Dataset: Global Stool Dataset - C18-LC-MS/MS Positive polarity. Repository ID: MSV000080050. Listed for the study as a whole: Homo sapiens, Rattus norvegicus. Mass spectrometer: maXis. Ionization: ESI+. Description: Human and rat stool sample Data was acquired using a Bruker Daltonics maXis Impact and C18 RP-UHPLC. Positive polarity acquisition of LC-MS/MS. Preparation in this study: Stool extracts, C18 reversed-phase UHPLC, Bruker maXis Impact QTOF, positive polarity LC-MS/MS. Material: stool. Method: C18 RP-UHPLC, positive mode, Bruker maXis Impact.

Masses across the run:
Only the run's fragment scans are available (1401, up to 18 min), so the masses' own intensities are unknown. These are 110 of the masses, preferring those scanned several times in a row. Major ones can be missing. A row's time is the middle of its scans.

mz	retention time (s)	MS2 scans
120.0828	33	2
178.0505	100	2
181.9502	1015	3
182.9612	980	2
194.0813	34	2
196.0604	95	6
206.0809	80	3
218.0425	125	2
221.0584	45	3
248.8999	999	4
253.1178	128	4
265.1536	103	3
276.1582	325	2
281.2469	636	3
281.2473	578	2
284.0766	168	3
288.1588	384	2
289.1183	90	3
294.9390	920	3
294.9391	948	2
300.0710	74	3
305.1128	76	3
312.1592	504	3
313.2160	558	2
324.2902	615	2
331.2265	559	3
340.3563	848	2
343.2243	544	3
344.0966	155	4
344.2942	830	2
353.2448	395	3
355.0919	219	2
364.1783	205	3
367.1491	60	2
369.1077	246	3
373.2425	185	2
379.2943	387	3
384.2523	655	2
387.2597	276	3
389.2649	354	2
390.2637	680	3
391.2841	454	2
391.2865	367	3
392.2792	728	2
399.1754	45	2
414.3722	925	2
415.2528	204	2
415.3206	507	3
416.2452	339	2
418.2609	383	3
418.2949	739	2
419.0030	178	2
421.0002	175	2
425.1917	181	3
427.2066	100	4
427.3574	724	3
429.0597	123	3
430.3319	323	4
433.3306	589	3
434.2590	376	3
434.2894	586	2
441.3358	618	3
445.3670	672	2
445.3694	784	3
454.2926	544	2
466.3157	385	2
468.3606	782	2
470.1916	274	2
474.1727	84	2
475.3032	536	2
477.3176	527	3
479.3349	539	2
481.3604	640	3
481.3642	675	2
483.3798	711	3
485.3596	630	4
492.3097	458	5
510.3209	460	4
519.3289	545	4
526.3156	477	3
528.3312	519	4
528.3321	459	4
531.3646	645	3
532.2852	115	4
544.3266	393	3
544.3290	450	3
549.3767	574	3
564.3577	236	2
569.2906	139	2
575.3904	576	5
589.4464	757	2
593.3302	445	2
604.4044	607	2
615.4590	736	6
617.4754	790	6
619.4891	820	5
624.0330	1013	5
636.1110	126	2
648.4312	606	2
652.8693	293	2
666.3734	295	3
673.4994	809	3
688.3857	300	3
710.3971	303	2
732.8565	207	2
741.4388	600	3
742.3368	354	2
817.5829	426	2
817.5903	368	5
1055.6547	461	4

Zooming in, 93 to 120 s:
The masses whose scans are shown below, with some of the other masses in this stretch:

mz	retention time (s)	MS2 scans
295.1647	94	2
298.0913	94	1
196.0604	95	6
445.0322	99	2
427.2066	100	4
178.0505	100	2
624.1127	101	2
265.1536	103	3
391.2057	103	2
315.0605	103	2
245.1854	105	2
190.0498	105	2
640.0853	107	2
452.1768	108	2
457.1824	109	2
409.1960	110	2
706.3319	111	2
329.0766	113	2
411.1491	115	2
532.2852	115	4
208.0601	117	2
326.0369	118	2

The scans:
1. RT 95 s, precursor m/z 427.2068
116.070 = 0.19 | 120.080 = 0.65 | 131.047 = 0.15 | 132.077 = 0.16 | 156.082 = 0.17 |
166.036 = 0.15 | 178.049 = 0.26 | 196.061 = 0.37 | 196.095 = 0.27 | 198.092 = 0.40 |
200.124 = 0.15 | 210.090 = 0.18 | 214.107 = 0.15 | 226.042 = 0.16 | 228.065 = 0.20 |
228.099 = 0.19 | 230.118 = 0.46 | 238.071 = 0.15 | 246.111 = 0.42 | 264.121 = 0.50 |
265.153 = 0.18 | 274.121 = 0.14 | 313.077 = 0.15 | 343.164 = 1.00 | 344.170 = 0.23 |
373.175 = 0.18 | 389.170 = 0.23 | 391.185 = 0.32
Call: Precursor loses 2 H2O to 391.185, 3 H2O to 373.175, C6H10O5 to 265.153. Likely formula C20H30N2O8 ([M+H]+, ion C20H31N2O8+). Confidence 0.92. Class: Carboxylic acids and derivatives. A better scan would help confirm this.
Possible structures for C20H30N2O8 [M+H]+ (probability):
  CC(C)C(NC(=O)C(Cc1ccccc1)NCC(=O)C(O)C(O)C(O)CO)C(=O)O (in silico): 12%
  something else: 88%

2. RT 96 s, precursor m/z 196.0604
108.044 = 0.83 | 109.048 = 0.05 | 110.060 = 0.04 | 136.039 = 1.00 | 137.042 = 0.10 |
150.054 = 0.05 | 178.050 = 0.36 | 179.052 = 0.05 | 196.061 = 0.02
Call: Losses: H2O (water) to 178.050, CH2O2 (formic acid (or H2O + CO)) to 150.054. [M+H]+ of C9H9NO4. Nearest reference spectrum N-Acetyl Mesalazine, CC(=O)Nc1ccc(O)c(C(=O)O)c1; the fit is partial, so an isomer is as likely. Class: Benzenoids / Benzene and substituted derivatives.

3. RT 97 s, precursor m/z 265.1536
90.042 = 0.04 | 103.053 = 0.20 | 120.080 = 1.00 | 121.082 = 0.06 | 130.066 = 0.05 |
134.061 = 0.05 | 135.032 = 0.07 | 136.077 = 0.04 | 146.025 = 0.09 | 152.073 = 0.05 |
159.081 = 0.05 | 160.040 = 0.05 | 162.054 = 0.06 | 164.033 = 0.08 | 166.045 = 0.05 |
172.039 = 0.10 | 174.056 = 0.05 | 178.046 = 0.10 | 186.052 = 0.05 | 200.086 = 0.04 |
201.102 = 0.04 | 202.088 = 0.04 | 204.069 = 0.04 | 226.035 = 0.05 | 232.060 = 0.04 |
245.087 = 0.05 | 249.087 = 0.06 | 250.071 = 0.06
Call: Likely formula C14H20N2O3 ([M+H]+, ion C14H21N2O3+). Confidence 0.81. Class: Carboxylic acids and derivatives.

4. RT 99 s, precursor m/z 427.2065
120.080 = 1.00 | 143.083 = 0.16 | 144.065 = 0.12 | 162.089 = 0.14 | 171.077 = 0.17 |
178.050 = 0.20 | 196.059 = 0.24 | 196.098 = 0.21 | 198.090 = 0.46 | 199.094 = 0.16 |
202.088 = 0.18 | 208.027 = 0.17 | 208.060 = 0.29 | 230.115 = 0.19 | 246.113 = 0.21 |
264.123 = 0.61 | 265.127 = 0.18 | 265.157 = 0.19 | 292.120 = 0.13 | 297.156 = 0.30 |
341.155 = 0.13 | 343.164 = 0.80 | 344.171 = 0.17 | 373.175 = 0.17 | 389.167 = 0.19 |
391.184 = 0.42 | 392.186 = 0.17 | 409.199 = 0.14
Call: Assigned product ions: 391.184 C20H27N2O6+, 343.164 C19H23N2O4+, 264.123 C14H18NO4+, 208.060 C10H10NO4+, 198.090 C13H12NO+, 120.080 C8H10N+. Likely formula C20H30N2O8 ([M+H]+, ion C20H31N2O8+). Confidence 0.91. Class: Carboxylic acids and derivatives.
Possible structures for C20H30N2O8 [M+H]+ (probability):
  CC(C)C(NC(=O)C(Cc1ccccc1)NCC(=O)C(O)C(O)C(O)CO)C(=O)O (in silico): 13%
  something else: 87%

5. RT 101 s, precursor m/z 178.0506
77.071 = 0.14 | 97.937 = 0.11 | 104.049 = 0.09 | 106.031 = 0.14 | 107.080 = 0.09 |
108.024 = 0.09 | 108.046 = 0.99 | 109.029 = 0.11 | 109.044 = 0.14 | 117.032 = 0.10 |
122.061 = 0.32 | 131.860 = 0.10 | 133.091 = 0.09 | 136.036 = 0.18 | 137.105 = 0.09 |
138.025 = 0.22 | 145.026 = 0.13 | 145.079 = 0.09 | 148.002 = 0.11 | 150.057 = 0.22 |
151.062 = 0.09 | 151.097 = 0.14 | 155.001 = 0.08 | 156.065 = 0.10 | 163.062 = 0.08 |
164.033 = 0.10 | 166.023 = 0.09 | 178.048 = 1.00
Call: Elutes with scan 2, and together they fit one molecule, C9H9NO4, as [M+H]+ there and [M+H-H2O]+ here. The ion is then C9H8NO3+.

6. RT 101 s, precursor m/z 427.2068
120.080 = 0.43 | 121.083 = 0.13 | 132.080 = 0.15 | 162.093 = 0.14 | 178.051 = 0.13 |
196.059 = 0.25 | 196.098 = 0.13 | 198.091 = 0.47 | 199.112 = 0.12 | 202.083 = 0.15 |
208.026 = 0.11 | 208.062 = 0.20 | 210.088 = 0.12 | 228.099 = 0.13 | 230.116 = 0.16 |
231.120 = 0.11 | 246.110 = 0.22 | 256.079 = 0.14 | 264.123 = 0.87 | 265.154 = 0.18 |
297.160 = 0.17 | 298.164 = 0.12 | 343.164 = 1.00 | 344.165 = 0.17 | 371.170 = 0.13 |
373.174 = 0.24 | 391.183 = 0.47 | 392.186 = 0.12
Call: Precursor loses 2 H2O to 391.183, 3 H2O to 373.174, C5H7NO3 to 298.164, C6H10O5 to 265.154. Best ion formula, uncertain: C20H31N2O8+. Confidence 0.72.

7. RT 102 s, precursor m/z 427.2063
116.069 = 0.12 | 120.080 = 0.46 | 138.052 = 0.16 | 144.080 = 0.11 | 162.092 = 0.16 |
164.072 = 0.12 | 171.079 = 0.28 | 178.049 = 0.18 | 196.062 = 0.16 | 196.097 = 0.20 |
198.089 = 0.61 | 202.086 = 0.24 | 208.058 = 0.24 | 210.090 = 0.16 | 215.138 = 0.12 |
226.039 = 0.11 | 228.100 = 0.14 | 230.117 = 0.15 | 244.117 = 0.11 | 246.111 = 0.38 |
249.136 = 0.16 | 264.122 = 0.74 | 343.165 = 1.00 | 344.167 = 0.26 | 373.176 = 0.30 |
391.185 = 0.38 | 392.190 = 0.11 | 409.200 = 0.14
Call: Likely formula C20H30N2O8 ([M+H]+, ion C20H31N2O8+). Confidence 0.90. Class: Carboxylic acids and derivatives.
Possible structures for C20H30N2O8 [M+H]+ (probability):
  CC(C)C(NC(=O)C(Cc1ccccc1)NCC(=O)C(O)C(O)C(O)CO)C(=O)O (in silico): 13%
  something else: 87%

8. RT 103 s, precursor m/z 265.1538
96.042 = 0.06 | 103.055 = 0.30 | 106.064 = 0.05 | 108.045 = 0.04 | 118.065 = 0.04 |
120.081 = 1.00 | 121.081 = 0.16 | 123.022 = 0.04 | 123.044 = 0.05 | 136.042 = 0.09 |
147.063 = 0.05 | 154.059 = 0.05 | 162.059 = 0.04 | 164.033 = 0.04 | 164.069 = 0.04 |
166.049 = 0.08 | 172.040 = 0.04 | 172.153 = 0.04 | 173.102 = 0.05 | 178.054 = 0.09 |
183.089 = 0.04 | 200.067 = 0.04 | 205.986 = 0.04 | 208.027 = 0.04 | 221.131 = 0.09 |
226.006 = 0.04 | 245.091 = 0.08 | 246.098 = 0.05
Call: Likely formula C14H20N2O3 ([M+H]+, ion C14H21N2O3+). Confidence 0.90.

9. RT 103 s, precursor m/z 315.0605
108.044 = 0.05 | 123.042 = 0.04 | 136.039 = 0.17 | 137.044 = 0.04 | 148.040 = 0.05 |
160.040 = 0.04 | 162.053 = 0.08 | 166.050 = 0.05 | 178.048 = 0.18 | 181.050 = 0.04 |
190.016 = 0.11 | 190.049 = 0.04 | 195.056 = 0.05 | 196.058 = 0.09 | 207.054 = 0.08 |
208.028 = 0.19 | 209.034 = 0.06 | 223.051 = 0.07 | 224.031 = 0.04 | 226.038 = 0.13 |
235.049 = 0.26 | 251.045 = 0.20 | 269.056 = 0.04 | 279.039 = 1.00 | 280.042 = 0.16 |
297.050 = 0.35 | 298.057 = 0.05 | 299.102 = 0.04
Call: Assigned product ions: 297.050 C15H9N2O5+, 178.048 C9H8NO3+, 136.039 C7H6NO2+. Likely formula C15H10N2O6 ([M+H]+, ion C15H11N2O6+). Confidence 0.95.

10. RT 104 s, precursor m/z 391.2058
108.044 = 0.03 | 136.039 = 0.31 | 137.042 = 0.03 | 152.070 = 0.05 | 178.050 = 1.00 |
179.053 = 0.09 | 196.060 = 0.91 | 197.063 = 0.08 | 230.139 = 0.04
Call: Likely formula C17H30N2O8 ([M+H]+, ion C17H31N2O8+). Confidence 0.85. Class: Carboxylic acids and derivatives. A better scan would help confirm this.
Possible structures for C17H30N2O8 [M+H]+ (probability):
  CC(C)CC(NCC(=O)C(O)C(O)C(O)CO)C(=O)N1CCCC1C(=O)O (in silico): 14%
  something else: 86%

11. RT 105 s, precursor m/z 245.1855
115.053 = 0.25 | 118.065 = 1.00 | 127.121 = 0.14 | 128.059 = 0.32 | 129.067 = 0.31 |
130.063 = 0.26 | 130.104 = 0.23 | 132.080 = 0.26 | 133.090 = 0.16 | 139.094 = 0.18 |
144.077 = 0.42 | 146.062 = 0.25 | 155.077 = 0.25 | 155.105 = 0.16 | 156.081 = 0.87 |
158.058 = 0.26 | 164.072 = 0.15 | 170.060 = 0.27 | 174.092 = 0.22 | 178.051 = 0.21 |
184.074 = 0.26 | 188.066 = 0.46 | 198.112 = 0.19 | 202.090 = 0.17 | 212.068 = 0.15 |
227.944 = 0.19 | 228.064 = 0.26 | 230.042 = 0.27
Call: Low-mass fragments fit 127.121 C7H15N2+. No formula scored well. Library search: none.

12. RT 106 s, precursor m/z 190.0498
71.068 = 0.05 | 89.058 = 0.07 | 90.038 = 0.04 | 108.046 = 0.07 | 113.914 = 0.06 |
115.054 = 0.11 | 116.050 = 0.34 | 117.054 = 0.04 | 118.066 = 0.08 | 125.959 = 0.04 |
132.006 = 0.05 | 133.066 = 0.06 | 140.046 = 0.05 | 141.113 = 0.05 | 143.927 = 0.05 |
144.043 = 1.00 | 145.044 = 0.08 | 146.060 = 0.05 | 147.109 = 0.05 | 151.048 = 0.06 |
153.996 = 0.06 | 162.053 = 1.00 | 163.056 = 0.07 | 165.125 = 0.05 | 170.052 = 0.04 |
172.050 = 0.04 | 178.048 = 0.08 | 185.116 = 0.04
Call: Precursor loses CH2O2 to 144.043, C2H2O3 to 116.050. Ion formula C10H8NO3+; adduct and structure open. A better scan would help confirm this. Confidence 0.98.
Possible structures for C10H7NO3 [M+H]+ (probability):
  Kynurenic acid, O=C(O)c1cc(=O)c2ccccc2[nH]1: 25%
  1-oxo-1,2-dihydroisoquinoline-3-carboxylic acid, O=C(O)c1cc2ccccc2c(O)n1: 4%
  something else: 71%

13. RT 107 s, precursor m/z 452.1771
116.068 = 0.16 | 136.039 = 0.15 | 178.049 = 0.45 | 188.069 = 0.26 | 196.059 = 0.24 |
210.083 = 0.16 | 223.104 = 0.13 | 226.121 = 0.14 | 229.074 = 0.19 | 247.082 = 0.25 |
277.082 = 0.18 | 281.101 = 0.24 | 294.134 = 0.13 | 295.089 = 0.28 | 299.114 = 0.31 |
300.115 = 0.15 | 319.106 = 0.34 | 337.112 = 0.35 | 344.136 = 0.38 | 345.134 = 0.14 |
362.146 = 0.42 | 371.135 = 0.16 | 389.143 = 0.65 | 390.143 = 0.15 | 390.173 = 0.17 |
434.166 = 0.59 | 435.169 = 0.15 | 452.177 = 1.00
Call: Precursor loses H2O to 434.166. No formula scored well. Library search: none.

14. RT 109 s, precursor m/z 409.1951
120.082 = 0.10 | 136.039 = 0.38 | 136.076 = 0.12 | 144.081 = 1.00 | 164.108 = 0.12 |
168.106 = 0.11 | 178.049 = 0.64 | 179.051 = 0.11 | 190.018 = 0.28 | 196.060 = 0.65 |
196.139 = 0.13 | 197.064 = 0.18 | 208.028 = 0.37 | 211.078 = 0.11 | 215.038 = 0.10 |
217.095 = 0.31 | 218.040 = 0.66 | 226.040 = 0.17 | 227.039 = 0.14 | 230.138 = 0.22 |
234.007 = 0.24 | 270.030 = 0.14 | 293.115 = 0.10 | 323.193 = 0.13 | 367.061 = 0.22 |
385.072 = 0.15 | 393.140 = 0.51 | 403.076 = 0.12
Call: Precursor loses C3H2O3 to 323.193. Low-mass fragments fit 144.081 C10H10N+. No formula scored well. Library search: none.

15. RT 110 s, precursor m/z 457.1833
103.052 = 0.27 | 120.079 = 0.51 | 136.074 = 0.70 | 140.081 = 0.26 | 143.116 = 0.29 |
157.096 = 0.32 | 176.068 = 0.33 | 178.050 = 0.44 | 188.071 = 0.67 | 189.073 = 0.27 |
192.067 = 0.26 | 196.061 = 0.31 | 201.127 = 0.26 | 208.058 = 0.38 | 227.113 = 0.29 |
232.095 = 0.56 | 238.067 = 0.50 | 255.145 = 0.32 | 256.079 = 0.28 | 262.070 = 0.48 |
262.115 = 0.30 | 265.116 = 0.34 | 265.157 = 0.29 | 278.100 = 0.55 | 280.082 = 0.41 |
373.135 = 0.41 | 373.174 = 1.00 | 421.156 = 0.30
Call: No formula scored well. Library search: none.

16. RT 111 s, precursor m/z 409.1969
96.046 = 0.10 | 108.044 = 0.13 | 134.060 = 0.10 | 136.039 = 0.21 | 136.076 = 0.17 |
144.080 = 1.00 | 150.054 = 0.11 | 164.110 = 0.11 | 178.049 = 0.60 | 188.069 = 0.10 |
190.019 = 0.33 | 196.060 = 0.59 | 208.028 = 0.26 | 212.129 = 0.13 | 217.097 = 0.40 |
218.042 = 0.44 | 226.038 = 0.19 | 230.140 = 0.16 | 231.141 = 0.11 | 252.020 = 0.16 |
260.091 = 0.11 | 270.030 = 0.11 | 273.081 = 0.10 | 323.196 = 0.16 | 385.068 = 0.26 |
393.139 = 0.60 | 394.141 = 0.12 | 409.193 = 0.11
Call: Precursor loses C3H2O3 to 323.196. Low-mass fragments fit 144.080 C10H10N+. No formula scored well. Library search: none.

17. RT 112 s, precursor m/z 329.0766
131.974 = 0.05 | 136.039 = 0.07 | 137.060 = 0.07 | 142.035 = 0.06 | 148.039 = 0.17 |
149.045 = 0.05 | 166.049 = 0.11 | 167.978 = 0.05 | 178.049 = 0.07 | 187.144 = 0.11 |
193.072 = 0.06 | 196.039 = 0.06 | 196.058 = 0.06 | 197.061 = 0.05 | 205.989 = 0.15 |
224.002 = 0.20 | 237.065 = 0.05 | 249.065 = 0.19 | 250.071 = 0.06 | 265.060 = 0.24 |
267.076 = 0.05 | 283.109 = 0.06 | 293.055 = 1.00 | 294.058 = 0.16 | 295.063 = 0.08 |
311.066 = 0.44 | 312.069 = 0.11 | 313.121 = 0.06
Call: Precursor loses H2O to 311.066, 2 H2O to 293.055, CH2O2 + H2O to 265.060. Likely formula C16H12N2O6 ([M+H]+, ion C16H13N2O6+). Confidence 0.80.
Possible structures for C16H12N2O6 [M+H]+ (probability):
  O=C(O)c1cccc(N=CC=Nc2cccc(C(=O)O)c2O)c1O: 15%
  2-[[2-(2-carboxyanilino)-2-oxoacetyl]amino]benzoic acid, O=C(Nc1ccccc1C(=O)O)C(=O)Nc1ccccc1C(=O)O: 4%
  O=C(O)c1ccc(N=CC=Nc2ccc(C(=O)O)c(O)c2)cc1O: 4%
  something else: 77%

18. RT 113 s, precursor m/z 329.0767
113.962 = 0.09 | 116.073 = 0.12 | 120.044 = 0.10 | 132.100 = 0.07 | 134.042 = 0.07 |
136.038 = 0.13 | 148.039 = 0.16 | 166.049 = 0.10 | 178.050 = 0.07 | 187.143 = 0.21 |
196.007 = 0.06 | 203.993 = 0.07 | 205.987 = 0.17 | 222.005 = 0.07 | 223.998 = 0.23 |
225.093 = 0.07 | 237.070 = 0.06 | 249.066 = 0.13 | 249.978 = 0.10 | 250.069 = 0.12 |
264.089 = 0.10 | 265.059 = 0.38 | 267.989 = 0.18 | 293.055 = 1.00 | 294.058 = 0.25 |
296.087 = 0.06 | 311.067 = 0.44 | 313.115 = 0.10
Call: Precursor loses H2O to 311.067, 2 H2O to 293.055, CH2O2 + H2O to 265.059. Best ion formula, uncertain: C16H13N2O6+. Confidence 0.80.

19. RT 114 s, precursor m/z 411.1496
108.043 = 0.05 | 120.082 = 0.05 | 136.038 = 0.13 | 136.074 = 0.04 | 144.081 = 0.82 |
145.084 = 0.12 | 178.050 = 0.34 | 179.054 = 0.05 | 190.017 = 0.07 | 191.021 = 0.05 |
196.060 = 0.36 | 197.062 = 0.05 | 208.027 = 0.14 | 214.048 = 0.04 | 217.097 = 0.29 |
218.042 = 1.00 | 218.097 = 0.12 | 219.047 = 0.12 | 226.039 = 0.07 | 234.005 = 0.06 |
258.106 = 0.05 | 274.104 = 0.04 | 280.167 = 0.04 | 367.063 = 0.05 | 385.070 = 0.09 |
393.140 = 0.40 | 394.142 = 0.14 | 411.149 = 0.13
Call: Precursor loses H2O to 393.140. Low-mass fragments fit 144.081 C10H10N+, 120.082 C8H10N+. Formula candidates: C20H25ClFN2O4+, score 0.72; C17H23N4O8+, score 0.19; C21H23N4O3S+, score 0.09. Top candidate: [M+H]+ of C20H24ClFN2O4. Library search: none.

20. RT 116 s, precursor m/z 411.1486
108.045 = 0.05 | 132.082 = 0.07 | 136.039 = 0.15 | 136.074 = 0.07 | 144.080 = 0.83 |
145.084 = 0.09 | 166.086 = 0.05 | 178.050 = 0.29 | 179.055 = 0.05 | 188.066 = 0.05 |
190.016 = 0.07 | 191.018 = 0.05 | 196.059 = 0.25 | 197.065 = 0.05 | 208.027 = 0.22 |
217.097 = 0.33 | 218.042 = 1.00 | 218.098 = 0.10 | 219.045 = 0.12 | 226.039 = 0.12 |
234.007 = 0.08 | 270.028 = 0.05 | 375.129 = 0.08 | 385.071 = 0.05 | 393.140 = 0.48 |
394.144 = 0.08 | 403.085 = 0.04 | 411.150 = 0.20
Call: Precursor loses H2O to 393.140. Low-mass fragments fit 144.080 C10H10N+. Formula candidates: C20H25ClFN2O4+, score 0.42; C21H23N4O3S+, score 0.13. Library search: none.

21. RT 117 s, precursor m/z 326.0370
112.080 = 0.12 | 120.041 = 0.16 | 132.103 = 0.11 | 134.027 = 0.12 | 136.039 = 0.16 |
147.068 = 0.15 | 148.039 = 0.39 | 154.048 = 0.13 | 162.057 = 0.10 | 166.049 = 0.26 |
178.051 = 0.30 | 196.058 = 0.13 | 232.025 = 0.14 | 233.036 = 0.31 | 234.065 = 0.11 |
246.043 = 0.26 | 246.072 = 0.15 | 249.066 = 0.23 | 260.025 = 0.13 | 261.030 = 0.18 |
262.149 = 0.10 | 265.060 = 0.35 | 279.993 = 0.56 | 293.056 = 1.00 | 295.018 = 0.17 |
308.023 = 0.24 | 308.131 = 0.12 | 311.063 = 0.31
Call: Precursor loses C2H6O to 279.993. [M+H]+ of C11H11N5O3S2; best candidate, uncertain: Urothion, CSc1c(C(O)CO)sc2nc3nc(N)[nH]c(=O)c3nc12. A better scan would help confirm this. Confidence 0.53.
Possible structures for C11H11N5O3S2 [M+H]+ (probability):
  Urothion, CSc1c(C(O)CO)sc2nc3nc(N)[nH]c(=O)c3nc12: 53%
  something else: 47%

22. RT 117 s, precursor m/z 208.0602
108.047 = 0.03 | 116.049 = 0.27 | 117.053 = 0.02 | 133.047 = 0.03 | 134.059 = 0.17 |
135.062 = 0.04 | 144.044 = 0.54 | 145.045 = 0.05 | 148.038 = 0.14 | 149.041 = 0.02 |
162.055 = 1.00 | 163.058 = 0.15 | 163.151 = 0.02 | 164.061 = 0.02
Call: Likely formula C10H9NO4 ([M+H]+, ion C10H10NO4+). Confidence 0.98. Class: Indoles and derivatives.
Possible structures for C10H9NO4 [M+H]+ (probability):
  2-(7-hydroxy-2-oxo-1,3-dihydroindol-3-yl)acetic acid, O=C(O)CC1C(=O)Nc2c(O)cccc21: 14%
  2-(6-hydroxy-2-oxo-1,3-dihydroindol-3-yl)acetic acid, O=C(O)CC1C(=O)Nc2cc(O)ccc21: 5%
  2-(5-hydroxy-2-oxo-1,3-dihydroindol-3-yl)acetic acid, O=C(O)CC1C(=O)Nc2ccc(O)cc21 (in silico): 3%
  something else: 78%

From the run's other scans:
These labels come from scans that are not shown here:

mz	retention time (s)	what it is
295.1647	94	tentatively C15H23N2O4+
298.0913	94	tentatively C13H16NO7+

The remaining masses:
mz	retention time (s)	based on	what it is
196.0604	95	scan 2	tentatively N-Acetyl Mesalazine or an isomer, C9H9NO4 [M+H]+
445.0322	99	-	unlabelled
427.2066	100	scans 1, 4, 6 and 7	probably C20H30N2O8 [M+H]+
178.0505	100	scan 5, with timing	probably [M+H-H2O]+ of the molecule that gives 196.0604 (tentatively N-Acetyl Mesalazine or an isomer)
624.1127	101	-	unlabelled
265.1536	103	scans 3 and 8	probably C14H20N2O3 [M+H]+
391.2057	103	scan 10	probably C17H30N2O8 [M+H]+
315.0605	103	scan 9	probably C15H10N2O6 [M+H]+
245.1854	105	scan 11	unlabelled
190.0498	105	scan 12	probably C10H8NO3+
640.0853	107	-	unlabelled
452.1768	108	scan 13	unlabelled
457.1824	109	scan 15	unlabelled
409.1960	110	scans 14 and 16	unlabelled
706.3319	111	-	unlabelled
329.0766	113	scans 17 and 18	probably C16H12N2O6 [M+H]+
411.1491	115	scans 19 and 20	unlabelled
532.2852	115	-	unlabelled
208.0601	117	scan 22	probably C10H9NO4 [M+H]+
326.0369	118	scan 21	tentatively Urothion, C11H11N5O3S2 [M+H]+

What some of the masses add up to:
- At 95 s, 2 masses probably come from one molecule, tentatively N-Acetyl Mesalazine or an isomer (C9H9NO4): 196.0604 [M+H]+ and 178.0505 [M+H-H2O]+.